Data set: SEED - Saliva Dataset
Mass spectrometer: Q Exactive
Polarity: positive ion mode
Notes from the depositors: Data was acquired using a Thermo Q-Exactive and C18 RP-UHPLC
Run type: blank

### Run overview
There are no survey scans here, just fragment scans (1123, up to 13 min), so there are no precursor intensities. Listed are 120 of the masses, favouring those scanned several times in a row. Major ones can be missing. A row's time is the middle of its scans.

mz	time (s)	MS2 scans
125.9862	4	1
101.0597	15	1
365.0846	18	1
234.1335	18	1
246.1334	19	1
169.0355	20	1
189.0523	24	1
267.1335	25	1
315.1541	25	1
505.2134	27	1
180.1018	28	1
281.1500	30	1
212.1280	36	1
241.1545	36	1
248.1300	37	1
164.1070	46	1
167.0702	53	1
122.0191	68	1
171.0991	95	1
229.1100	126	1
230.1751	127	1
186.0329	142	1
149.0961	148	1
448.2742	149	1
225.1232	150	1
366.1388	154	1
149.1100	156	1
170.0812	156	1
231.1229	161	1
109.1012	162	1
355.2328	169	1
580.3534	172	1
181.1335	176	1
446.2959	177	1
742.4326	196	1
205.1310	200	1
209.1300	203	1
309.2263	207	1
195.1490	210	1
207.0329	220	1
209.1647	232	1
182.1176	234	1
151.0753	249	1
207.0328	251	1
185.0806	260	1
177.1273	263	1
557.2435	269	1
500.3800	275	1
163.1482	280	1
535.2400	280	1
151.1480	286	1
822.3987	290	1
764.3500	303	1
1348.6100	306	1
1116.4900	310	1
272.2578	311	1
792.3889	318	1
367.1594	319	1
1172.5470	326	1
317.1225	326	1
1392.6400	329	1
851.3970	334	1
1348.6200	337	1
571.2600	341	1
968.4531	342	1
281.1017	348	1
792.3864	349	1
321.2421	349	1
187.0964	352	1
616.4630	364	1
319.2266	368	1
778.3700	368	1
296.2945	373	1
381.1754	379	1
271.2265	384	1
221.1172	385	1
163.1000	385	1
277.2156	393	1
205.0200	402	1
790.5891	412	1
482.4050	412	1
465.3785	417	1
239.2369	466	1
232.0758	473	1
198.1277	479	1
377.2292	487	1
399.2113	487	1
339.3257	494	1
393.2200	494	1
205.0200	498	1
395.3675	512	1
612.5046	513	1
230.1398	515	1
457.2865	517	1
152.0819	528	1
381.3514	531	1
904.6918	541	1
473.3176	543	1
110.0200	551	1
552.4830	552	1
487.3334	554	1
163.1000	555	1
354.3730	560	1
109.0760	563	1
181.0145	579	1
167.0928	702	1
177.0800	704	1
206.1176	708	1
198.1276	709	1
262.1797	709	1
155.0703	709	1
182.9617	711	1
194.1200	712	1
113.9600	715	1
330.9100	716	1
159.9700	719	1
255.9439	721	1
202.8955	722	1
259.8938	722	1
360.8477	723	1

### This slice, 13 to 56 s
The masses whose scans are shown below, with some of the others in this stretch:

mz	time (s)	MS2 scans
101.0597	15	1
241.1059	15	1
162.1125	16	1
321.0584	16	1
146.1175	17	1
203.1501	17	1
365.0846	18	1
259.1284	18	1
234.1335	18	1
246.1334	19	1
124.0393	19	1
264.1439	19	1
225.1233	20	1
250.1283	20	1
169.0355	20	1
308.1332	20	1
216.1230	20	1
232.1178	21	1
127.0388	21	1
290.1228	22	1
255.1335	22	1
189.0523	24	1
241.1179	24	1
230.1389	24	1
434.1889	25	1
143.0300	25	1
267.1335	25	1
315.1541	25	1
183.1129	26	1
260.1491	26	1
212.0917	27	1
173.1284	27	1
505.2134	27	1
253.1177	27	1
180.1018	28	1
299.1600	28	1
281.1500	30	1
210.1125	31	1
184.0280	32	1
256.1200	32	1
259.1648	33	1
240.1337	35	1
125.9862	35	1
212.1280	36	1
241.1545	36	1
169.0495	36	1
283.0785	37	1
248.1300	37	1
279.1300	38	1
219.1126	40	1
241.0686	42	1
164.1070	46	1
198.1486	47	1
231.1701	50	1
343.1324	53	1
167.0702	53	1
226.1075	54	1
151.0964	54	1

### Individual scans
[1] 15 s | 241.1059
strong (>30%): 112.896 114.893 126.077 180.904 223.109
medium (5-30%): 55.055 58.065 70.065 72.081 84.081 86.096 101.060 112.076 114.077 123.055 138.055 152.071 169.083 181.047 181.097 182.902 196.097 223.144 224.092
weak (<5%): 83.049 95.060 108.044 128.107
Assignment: Composition C8H18KN4O2+; not identified further. Another ion of the same compound would help confirm this.

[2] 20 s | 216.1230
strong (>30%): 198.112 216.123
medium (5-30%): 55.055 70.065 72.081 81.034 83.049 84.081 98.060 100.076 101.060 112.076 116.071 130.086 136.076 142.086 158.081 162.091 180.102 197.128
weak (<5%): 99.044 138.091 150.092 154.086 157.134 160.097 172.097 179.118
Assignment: Composition C10H18NO4+; not identified further.
Peaks:
55.055 C4H7+ loss of C6H11NO4
70.065 C4H8N+ loss of C6H10O4
72.081 C4H10N+ loss of C6H8O4
81.034 C5H5O+ loss of C5H13NO3
83.049 C5H7O+ loss of C5H11NO3
84.081 C5H10N+ loss of C5H8O4
98.060 C5H8NO+ loss of C5H10O3
99.044 C5H7O2+ loss of C5H11NO2
100.076 C5H10NO+ loss of C5H8O3
101.060 C5H9O2+ loss of C5H9NO2
112.076 C6H10NO+ loss of C4H8O3
116.071 C5H10NO2+ loss of C5H8O2
130.086 C6H12NO2+ loss of C4H6O2
136.076 C8H10NO+
138.091 C8H12NO+ loss of C2H6O3
142.086 C7H12NO2+ loss of C3H6O2
150.092 C9H12NO+
154.086 C8H12NO2+ loss of C2H6O2
158.081 C7H12NO3+ loss of C3H6O
160.097 C7H14NO3+ loss of C3H4O
162.091 C10H12NO+ loss of 3 H2O
172.097 C8H14NO3+ loss of C2H4O
180.102 C10H14NO2+ loss of 2 H2O
198.112 C10H16NO3+ loss of H2O
216.123 C10H18NO4+ precursor

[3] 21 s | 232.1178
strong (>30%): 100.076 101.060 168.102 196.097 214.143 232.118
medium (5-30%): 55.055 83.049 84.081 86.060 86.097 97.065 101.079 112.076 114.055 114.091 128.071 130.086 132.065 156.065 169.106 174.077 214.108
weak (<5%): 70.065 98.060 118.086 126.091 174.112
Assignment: Composition C10H18NO5+; not identified further.
Peaks:
55.055 C4H7+ loss of C6H11NO5
83.049 C5H7O+ loss of C5H11NO4
84.081 C5H10N+ loss of C5H8O5
86.060 C4H8NO+ loss of C6H10O4
86.097 C5H12N+ loss of C5H6O5
97.065 C6H9O+ loss of C4H9NO4
100.076 C5H10NO+ loss of C5H8O4
101.060 C5H9O2+ loss of C5H9NO3
112.076 C6H10NO+ loss of C4H8O4
114.055 C5H8NO2+ loss of C5H10O3
114.091 C6H12NO+ loss of C4H6O4
118.086 C5H12NO2+ loss of C5H6O3
126.091 C7H12NO+ loss of C3H6O4
128.071 C6H10NO2+ loss of C4H8O3
130.086 C6H12NO2+ loss of C4H6O3
132.065 C5H10NO3+ loss of C5H8O2
156.065 C7H10NO3+ loss of C3H8O2
168.102 C9H14NO2+ loss of CH2O2 + H2O
174.077 C7H12NO4+ loss of C3H6O
174.112 C8H16NO3+ loss of C2H2O2
196.097 C10H14NO3+ loss of 2 H2O
214.108 C10H16NO4+ loss of H2O
232.118 C10H18NO5+ precursor

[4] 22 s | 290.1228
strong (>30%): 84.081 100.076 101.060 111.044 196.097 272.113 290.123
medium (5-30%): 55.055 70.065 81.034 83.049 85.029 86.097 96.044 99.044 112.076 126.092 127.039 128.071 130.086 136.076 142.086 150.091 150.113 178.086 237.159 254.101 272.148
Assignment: The ion is best explained as C12H20NO7+.
Peaks:
55.055 C4H7+
70.065 C4H8N+
81.034 C5H5O+
83.049 C5H7O+
84.081 C5H10N+
85.029 C4H5O2+
86.097 C5H12N+
96.044 C5H6NO+ loss of C7H14O6
99.044 C5H7O2+ loss of C7H13NO5
100.076 C5H10NO+ loss of C7H10O6
101.060 C5H9O2+ loss of C7H11NO5
111.044 C6H7O2+ loss of C6H13NO5
112.076 C6H10NO+ loss of C6H10O6
126.092 C7H12NO+ loss of C5H8O6
127.039 C6H7O3+ loss of C6H13NO4
128.071 C6H10NO2+ loss of C6H10O5
130.086 C6H12NO2+ loss of C6H8O5
136.076 C8H10NO+ loss of C4H10O6
142.086 C7H12NO2+ loss of C5H8O5
150.091 C9H12NO+ loss of C3H8O6
150.113 C6H16NO3+ loss of C6H4O4
178.086 C10H12NO2+
196.097 C10H14NO3+ loss of C2H6O4
272.113 C12H18NO6+ loss of H2O
290.123 C12H20NO7+ precursor

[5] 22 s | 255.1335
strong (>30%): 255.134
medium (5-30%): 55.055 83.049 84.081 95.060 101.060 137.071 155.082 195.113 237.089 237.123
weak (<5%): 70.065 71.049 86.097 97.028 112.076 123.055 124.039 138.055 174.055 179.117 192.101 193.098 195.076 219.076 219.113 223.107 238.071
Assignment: Composition C12H19N2O4+; not identified further.
Peaks:
55.055 C4H7+
70.065 C4H8N+ loss of C8H11NO4
71.049 C4H7O+ loss of C8H12N2O3
83.049 C5H7O+ loss of C7H12N2O3
84.081 C5H10N+ loss of C7H9NO4
86.097 C5H12N+ loss of C7H7NO4
95.060 C5H7N2+ loss of C7H12O4
97.028 C5H5O2+ loss of C7H14N2O2
101.060 C5H9O2+ loss of C7H10N2O2
112.076 C6H10NO+ loss of C6H9NO3
123.055 C6H7N2O+ loss of C6H12O3
124.039 C6H6NO2+ loss of C6H13NO2
137.071 C7H9N2O+ loss of C5H10O3
138.055 C7H8NO2+ loss of C5H11NO2
155.082 C7H11N2O2+ loss of C5H8O2
174.055 C10H8NO2+
192.101 C11H14NO2+ loss of CH5NO2
193.098 C10H13N2O2+ loss of C2H6O2
195.076 C9H11N2O3+ loss of C3H8O
195.113 C10H15N2O2+ loss of C2H4O2
219.113 C12H15N2O2+ loss of 2 H2O
223.107 C11H15N2O3+ loss of CH4O
237.123 C12H17N2O3+ loss of H2O
255.134 C12H19N2O4+ precursor

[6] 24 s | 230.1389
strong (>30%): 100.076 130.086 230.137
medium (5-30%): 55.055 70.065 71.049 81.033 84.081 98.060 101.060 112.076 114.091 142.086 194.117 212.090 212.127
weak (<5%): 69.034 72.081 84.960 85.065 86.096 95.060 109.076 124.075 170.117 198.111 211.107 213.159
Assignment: Composition C11H20NO4+; not identified further.
Peaks:
55.055 C4H7+ loss of C7H13NO4
70.065 C4H8N+ loss of C7H12O4
71.049 C4H7O+ loss of C7H13NO3
72.081 C4H10N+ loss of C7H10O4
81.033 C5H5O+ loss of C6H15NO3
84.081 C5H10N+ loss of C6H10O4
98.060 C5H8NO+ loss of C6H12O3
100.076 C5H10NO+ loss of C6H10O3
101.060 C5H9O2+ loss of C6H11NO2
112.076 C6H10NO+ loss of C5H10O3
114.091 C6H12NO+ loss of C5H8O3
130.086 C6H12NO2+ loss of C5H8O2
142.086 C7H12NO2+ loss of C4H8O2
230.137 C11H20NO4+ precursor

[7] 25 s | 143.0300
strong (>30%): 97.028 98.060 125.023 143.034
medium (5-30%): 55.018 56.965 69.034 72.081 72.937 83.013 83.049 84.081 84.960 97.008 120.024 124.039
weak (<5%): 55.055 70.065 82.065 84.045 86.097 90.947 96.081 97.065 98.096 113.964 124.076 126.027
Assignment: Unknown.

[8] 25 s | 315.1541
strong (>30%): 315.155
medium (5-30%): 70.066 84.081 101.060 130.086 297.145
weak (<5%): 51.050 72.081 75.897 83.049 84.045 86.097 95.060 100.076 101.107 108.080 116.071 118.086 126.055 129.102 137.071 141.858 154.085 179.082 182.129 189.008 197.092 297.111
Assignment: Ranked ion formulas (unconfirmed): C14H23N2O6+, score 0.85. Top candidate: [M+H]+ of C14H22N2O6. Under C14H23N2O6+: assigned ions: 297.145 C14H21N2O5+, 197.092 C9H13N2O3+, 179.082 C9H11N2O2+, 137.071 C7H9N2O+, 130.086 C6H12NO2+, 129.102 C6H13N2O+, 126.055 C6H8NO2+, 118.086 C5H12NO2+, 116.071 C5H10NO2+, 108.080 C7H10N+, 101.107 C5H13N2+, 101.060 C5H9O2+, 100.076 C5H10NO+, 95.060 C5H7N2+, 86.097 C5H12N+, 84.081 C5H10N+, 84.045 C4H6NO+, 83.049 C5H7O+, 72.081 C4H10N+, 70.066 C4H8N+.

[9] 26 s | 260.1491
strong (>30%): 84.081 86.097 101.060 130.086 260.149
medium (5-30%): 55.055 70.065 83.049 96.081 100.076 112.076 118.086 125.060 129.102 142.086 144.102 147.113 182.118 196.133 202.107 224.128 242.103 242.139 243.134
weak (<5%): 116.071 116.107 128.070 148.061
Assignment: Ion formula probably C12H22NO5+. This scan alone may not settle the call.
Peaks:
55.055 C4H7+
70.065 C4H8N+ loss of C8H14O5
83.049 C5H7O+ loss of C7H15NO4
84.081 C5H10N+ loss of C7H12O5
86.097 C5H12N+ loss of C7H10O5
96.081 C6H10N+ loss of C6H12O5
100.076 C5H10NO+ loss of C7H12O4
101.060 C5H9O2+ loss of C7H13NO3
112.076 C6H10NO+ loss of C6H12O4
116.071 C5H10NO2+ loss of C7H12O3
116.107 C6H14NO+ loss of C6H8O4
118.086 C5H12NO2+ loss of C7H10O3
125.060 C7H9O2+ loss of C5H13NO3
128.070 C6H10NO2+ loss of C6H12O3
130.086 C6H12NO2+ loss of C6H10O3
142.086 C7H12NO2+ loss of C5H10O3
144.102 C7H14NO2+ loss of C5H8O3
148.061 C5H10NO4+ loss of C7H12O
182.118 C10H16NO2+ loss of C2H6O3
196.133 C11H18NO2+ loss of CH2O2 + H2O
202.107 C9H16NO4+ loss of C3H6O
224.128 C12H18NO3+ loss of 2 H2O
242.139 C12H20NO4+ loss of H2O
260.149 C12H22NO5+ precursor

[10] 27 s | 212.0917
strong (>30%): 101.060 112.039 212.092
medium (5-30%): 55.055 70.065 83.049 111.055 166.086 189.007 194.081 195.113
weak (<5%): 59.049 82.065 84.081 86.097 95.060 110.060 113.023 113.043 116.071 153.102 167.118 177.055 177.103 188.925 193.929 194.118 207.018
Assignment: C10H14NO4+; most likely C10H13NO4 as [M+H]+. No structure assigned.
Peaks:
55.055 C4H7+ loss of C6H7NO4
59.049 C3H7O+ loss of C7H7NO3
70.065 C4H8N+ loss of C6H6O4
82.065 C5H8N+ loss of C5H6O4
83.049 C5H7O+ loss of C5H7NO3
84.081 C5H10N+ loss of C5H4O4
101.060 C5H9O2+ loss of C5H5NO2
112.039 C5H6NO2+ loss of C5H8O2
116.071 C5H10NO2+ loss of C5H4O2
166.086 C9H12NO2+ loss of CH2O2
177.055 C10H9O3+ loss of H2O + NH3
194.081 C10H12NO3+ loss of H2O
212.092 C10H14NO4+ precursor

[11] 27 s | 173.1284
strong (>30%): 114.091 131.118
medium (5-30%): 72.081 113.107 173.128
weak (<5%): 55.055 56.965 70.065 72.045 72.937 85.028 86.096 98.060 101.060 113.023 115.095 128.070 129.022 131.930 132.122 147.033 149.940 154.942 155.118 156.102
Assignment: Composition C8H17N2O2+; not identified further. May be an in-source fragment.
Peaks:
72.045 C3H6NO+ loss of C5H11NO
72.081 C4H10N+ loss of C4H7NO2
113.107 C6H13N2+ loss of C2H4O2
114.091 C6H12NO+ loss of C2H5NO
131.118 C6H15N2O+ loss of C2H2O
173.128 C8H17N2O2+ precursor

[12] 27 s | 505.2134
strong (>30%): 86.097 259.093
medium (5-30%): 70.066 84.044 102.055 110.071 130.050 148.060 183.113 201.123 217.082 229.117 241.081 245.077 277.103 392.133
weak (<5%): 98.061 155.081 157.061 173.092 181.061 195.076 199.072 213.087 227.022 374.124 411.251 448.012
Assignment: C20H33N4O11+; most likely C20H32N4O11 as [M+H]+. No structure assigned.
Peaks:
70.066 C4H8N+
84.044 C4H6NO+
86.097 C5H12N+
98.061 C5H8NO+
102.055 C4H8NO2+
110.071 C5H8N3+
130.050 C5H8NO3+
148.060 C5H10NO4+
157.061 C6H9N2O3+
181.061 C8H9N2O3+
183.113 C9H15N2O2+
195.076 C9H11N2O3+
199.072 C8H11N2O4+
201.123 C9H17N2O3+
213.087 C9H13N2O4+
217.082 C8H13N2O5+
229.117 C10H17N2O4+
241.081 C10H13N2O5+
245.077 C9H13N2O6+
259.093 C10H15N2O6+
277.103 C10H17N2O7+
392.133 C19H22NO8+
Structure candidates for C20H32N4O11 [M+H]+, most likely first:
CCC(C)C(N)C(=O)NC(CC(=O)O)C(=O)NC(CCC(=O)O)C(=O)NC(CCC(=O)O)C(=O)O (in silico): 15%
none of these: 85%

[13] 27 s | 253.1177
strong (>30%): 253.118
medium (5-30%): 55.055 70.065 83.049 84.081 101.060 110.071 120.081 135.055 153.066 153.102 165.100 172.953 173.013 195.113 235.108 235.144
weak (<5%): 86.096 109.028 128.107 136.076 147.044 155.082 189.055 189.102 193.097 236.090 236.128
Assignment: Ion formula probably C12H17N2O4+. Another ion of the same compound would help confirm this.
Peaks:
55.055 C4H7+ loss of C8H10N2O4
70.065 C4H8N+ loss of C8H9NO4
83.049 C5H7O+ loss of C7H10N2O3
84.081 C5H10N+ loss of C7H7NO4
86.096 C5H12N+ loss of C7H5NO4
101.060 C5H9O2+ loss of C7H8N2O2
109.028 C6H5O2+ loss of C6H12N2O2
120.081 C8H10N+ loss of C4H7NO4
128.107 C7H14NO+ loss of C5H3NO3
135.055 C7H7N2O+ loss of C5H10O3
136.076 C8H10NO+ loss of C4H7NO3
147.044 C9H7O2+ loss of C3H10N2O2
153.066 C7H9N2O2+ loss of C5H8O2
153.102 C8H13N2O+ loss of C4H4O3
155.082 C7H11N2O2+ loss of C5H6O2
189.055 C11H9O3+
189.102 C11H13N2O+ loss of CH2O2 + H2O
193.097 C10H13N2O2+ loss of C2H4O2
195.113 C10H15N2O2+ loss of C2H2O2
235.108 C12H15N2O3+ loss of H2O
253.118 C12H17N2O4+ precursor

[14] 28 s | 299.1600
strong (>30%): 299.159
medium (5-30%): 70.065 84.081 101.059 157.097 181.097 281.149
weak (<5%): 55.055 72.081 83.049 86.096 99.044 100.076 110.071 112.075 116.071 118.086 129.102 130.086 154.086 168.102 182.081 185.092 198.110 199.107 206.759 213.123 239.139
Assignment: Composition C14H23N2O5+; not identified further.
Peaks:
55.055 C4H7+
70.065 C4H8N+
72.081 C4H10N+
83.049 C5H7O+
84.081 C5H10N+
86.096 C5H12N+
99.044 C5H7O2+
100.076 C5H10NO+ loss of C9H13NO4
101.059 C5H9O2+ loss of C9H14N2O3
112.075 C6H10NO+ loss of C8H13NO4
116.071 C5H10NO2+ loss of C9H13NO3
118.086 C5H12NO2+ loss of C9H11NO3
129.102 C6H13N2O+ loss of C8H10O4
130.086 C6H12NO2+ loss of C8H11NO3
154.086 C8H12NO2+ loss of C6H11NO3
157.097 C7H13N2O2+ loss of C7H10O3
168.102 C9H14NO2+ loss of C5H9NO3
181.097 C9H13N2O2+ loss of C5H10O3
182.081 C9H12NO3+ loss of C5H11NO2
185.092 C8H13N2O3+ loss of C6H10O2
199.107 C9H15N2O3+ loss of C5H8O2
213.123 C10H17N2O3+ loss of C4H6O2
239.139 C12H19N2O3+ loss of C2H4O2
299.159 C14H23N2O5+ precursor

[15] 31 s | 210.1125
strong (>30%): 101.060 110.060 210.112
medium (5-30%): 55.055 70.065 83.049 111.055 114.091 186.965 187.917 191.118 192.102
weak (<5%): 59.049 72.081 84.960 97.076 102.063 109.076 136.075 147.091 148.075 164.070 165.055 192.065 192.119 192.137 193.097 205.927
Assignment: Composition C11H16NO3+; not identified further.
Peaks:
55.055 C4H7+ loss of C7H9NO3
59.049 C3H7O+ loss of C8H9NO2
70.065 C4H8N+ loss of C7H8O3
83.049 C5H7O+ loss of C6H9NO2
101.060 C5H9O2+ loss of C6H7NO
110.060 C6H8NO+ loss of C5H8O2
114.091 C6H12NO+ loss of C5H4O2
148.075 C9H10NO+ loss of C2H6O2
192.102 C11H14NO2+ loss of H2O
210.112 C11H16NO3+ precursor

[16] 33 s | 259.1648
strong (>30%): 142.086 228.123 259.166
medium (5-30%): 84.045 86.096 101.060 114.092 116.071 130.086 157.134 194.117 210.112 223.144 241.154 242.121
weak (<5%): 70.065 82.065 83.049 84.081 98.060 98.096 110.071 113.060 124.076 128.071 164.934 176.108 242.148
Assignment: C12H23N2O4+; most likely C12H22N2O4 as [M+H]+. No structure assigned.
Peaks:
70.065 C4H8N+ loss of C8H15NO4
82.065 C5H8N+ loss of C7H15NO4
83.049 C5H7O+ loss of C7H16N2O3
84.045 C4H6NO+ loss of C8H17NO3
84.081 C5H10N+ loss of C7H13NO4
86.096 C5H12N+ loss of C7H11NO4
98.060 C5H8NO+ loss of C7H15NO3
98.096 C6H12N+ loss of C6H11NO4
101.060 C5H9O2+ loss of C7H14N2O2
113.060 C6H9O2+ loss of C6H14N2O2
114.092 C6H12NO+ loss of C6H11NO3
116.071 C5H10NO2+ loss of C7H13NO2
124.076 C7H10NO+ loss of C5H13NO3
128.071 C6H10NO2+ loss of C6H13NO2
130.086 C6H12NO2+ loss of C6H11NO2
142.086 C7H12NO2+ loss of C5H11NO2
157.134 C8H17N2O+ loss of C4H6O3
176.108 C11H14NO+
194.117 C11H16NO2+
210.112 C11H16NO3+
223.144 C12H19N2O2+ loss of 2 H2O
228.123 C11H18NO4+ loss of CH5N
241.154 C12H21N2O3+ loss of H2O
259.166 C12H23N2O4+ precursor

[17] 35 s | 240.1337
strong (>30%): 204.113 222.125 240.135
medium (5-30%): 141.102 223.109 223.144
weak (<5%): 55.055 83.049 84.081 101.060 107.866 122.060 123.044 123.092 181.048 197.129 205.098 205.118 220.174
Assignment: C11H18N3O3+; most likely C11H17N3O3 as [M+H]+. No structure assigned.
Peaks:
55.055 C4H7+ loss of C7H11N3O3
83.049 C5H7O+ loss of C6H11N3O2
84.081 C5H10N+ loss of C6H8N2O3
101.060 C5H9O2+ loss of C6H9N3O
122.060 C7H8NO+ loss of C4H10N2O2
123.044 C7H7O2+ loss of C4H11N3O
123.092 C7H11N2+ loss of C4H7NO3
141.102 C7H13N2O+ loss of C4H5NO2
197.129 C10H17N2O2+ loss of HNCO
204.113 C11H14N3O+ loss of 2 H2O
240.135 C11H18N3O3+ precursor

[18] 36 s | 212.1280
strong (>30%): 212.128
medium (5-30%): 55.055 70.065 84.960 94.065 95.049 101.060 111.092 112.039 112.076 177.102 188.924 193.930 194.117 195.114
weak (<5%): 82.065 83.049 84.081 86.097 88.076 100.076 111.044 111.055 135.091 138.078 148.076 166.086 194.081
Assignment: C11H18NO3+; most likely C11H17NO3 as [M+H]+. No structure assigned.
Peaks:
55.055 C4H7+ loss of C7H11NO3
70.065 C4H8N+ loss of C7H10O3
82.065 C5H8N+ loss of C6H10O3
83.049 C5H7O+ loss of C6H11NO2
84.081 C5H10N+ loss of C6H8O3
86.097 C5H12N+ loss of C6H6O3
88.076 C4H10NO+ loss of C7H8O2
94.065 C6H8N+ loss of C5H10O3
95.049 C6H7O+ loss of C5H11NO2
100.076 C5H10NO+ loss of C6H8O2
101.060 C5H9O2+ loss of C6H9NO
111.044 C6H7O2+ loss of C5H11NO
112.039 C5H6NO2+ loss of C6H12O
112.076 C6H10NO+ loss of C5H8O2
148.076 C9H10NO+
166.086 C9H12NO2+ loss of C2H6O
194.117 C11H16NO2+ loss of H2O
212.128 C11H18NO3+ precursor

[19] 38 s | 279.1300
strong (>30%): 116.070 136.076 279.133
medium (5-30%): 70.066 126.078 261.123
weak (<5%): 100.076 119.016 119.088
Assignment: Ranked ion formulas (unconfirmed): C9H19N4O6+, score 0.71. Top candidate: [M+H]+ of C9H18N4O6. Under C9H19N4O6+: fragments: 136.076 C8H10NO+, 116.070 C5H10NO2+, 100.076 C5H10NO+, 70.066 C4H8N+.

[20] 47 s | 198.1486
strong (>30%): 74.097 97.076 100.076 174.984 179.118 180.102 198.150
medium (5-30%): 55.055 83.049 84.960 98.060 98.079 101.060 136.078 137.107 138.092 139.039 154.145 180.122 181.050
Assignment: Composition C11H20NO2+; not identified further. Another ion of the same compound would help confirm this.

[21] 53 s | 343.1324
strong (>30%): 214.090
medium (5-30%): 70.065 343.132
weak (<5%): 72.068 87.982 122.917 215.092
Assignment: Mass differences fit C5H7NO3 to 214.090. Small ions: 70.065 C4H8N+. Ranked ion formulas (unconfirmed): C15H23N2O5S+, score 0.45.

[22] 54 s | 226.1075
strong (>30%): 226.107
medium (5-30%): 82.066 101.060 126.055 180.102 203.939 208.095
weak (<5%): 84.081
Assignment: Composition C11H16NO4+; not identified further.
Peaks:
82.066 C5H8N+ loss of C6H8O4
84.081 C5H10N+ loss of C6H6O4
101.060 C5H9O2+ loss of C6H7NO2
126.055 C6H8NO2+ loss of C5H8O2
180.102 C10H14NO2+ loss of CH2O2
226.107 C11H16NO4+ precursor
Structure candidates for C11H15NO4 [M+H]+, most likely first:
5-(3-hydroxy-2-methyl-4-oxo-1-pyridinyl)pentanoic acid, Cc1c(O)c(=O)ccn1CCCCC(=O)O: 14%
Cc1c(O)c(=O)ccn1C1CCC(CO)O1: 3%
none of these: 83%

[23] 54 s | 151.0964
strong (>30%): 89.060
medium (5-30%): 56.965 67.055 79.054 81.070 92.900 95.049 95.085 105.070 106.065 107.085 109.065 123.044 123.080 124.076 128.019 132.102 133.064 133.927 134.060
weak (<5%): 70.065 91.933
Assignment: C6H15O4+; most likely C6H14O4 as [M+H]+. No structure assigned.
Peaks:
67.055 C5H7+
79.054 C6H7+
89.060 C4H9O2+ loss of C2H6O2
Structure candidates for C6H14O4 [M+H]+, most likely first:
Triethylene glycol, OCCOCCOCCO: 36%
none of these: 64%

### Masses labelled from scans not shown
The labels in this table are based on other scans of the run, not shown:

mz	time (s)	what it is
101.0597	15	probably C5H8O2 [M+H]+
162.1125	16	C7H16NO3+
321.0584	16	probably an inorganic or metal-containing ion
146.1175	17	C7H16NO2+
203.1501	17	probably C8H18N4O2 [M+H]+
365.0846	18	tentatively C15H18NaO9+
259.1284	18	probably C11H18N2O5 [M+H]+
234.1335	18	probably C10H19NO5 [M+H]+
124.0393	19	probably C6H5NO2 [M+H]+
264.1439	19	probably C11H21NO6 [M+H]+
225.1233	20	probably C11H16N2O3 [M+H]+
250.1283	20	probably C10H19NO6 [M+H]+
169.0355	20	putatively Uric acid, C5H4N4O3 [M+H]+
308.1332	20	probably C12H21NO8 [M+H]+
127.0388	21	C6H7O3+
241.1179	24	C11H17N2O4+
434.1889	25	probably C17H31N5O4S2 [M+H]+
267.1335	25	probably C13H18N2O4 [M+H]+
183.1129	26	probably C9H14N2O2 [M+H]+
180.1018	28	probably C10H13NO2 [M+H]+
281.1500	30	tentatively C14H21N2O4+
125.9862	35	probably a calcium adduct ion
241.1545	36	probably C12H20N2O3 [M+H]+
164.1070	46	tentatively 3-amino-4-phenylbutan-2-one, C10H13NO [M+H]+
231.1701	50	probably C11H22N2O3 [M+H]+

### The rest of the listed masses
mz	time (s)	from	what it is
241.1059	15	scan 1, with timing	probably [M+K]+ of the molecule that gives 203.1501 (C8H18N4O2)
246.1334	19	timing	probably [M+H-H2O]+ of the molecule that gives 264.1439 (C11H21NO6)
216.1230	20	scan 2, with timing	probably [M+H-H2O]+ of the molecule that gives 234.1335 (C10H19NO5)
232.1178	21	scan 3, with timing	probably [M+H-H2O]+ of the molecule that gives 250.1283 (C10H19NO6)
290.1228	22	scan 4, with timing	probably [M+H-H2O]+ of the molecule that gives 308.1332 (C12H21NO8)
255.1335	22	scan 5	C12H19N2O4+
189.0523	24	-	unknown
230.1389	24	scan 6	C11H20NO4+
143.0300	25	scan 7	unknown
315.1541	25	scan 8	unknown
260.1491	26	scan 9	tentatively C12H22NO5+
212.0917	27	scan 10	probably C10H13NO4 [M+H]+
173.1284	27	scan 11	C8H17N2O2+
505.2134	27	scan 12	probably C20H32N4O11 [M+H]+
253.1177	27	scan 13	tentatively C12H17N2O4+
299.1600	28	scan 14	C14H23N2O5+
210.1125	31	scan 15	C11H16NO3+
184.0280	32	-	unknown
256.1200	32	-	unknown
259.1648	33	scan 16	probably C12H22N2O4 [M+H]+
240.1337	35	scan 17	probably C11H17N3O3 [M+H]+
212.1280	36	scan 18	probably C11H17NO3 [M+H]+
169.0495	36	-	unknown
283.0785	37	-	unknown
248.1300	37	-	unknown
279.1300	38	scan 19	unknown
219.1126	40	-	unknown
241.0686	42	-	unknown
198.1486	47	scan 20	probably C11H20NO2+
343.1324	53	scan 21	unknown
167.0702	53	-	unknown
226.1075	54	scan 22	C11H16NO4+
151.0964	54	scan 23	probably C6H14O4 [M+H]+

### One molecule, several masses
- At 17 s, 2 masses probably come from one molecule, C8H18N4O2: 203.1501 [M+H]+ and 241.1059 [M+K]+.
- At 18 s, 2 masses probably come from one molecule, C10H19NO5: 234.1335 [M+H]+ and 216.1230 [M+H-H2O]+.
- At 19 s, 2 masses probably come from one molecule, C11H21NO6: 264.1439 [M+H]+ and 246.1334 [M+H-H2O]+.
- At 20 s, 2 masses probably come from one molecule, C10H19NO6: 250.1283 [M+H]+ and 232.1178 [M+H-H2O]+.
- At 20 s, 2 masses probably come from one molecule, C12H21NO8: 308.1332 [M+H]+ and 290.1228 [M+H-H2O]+.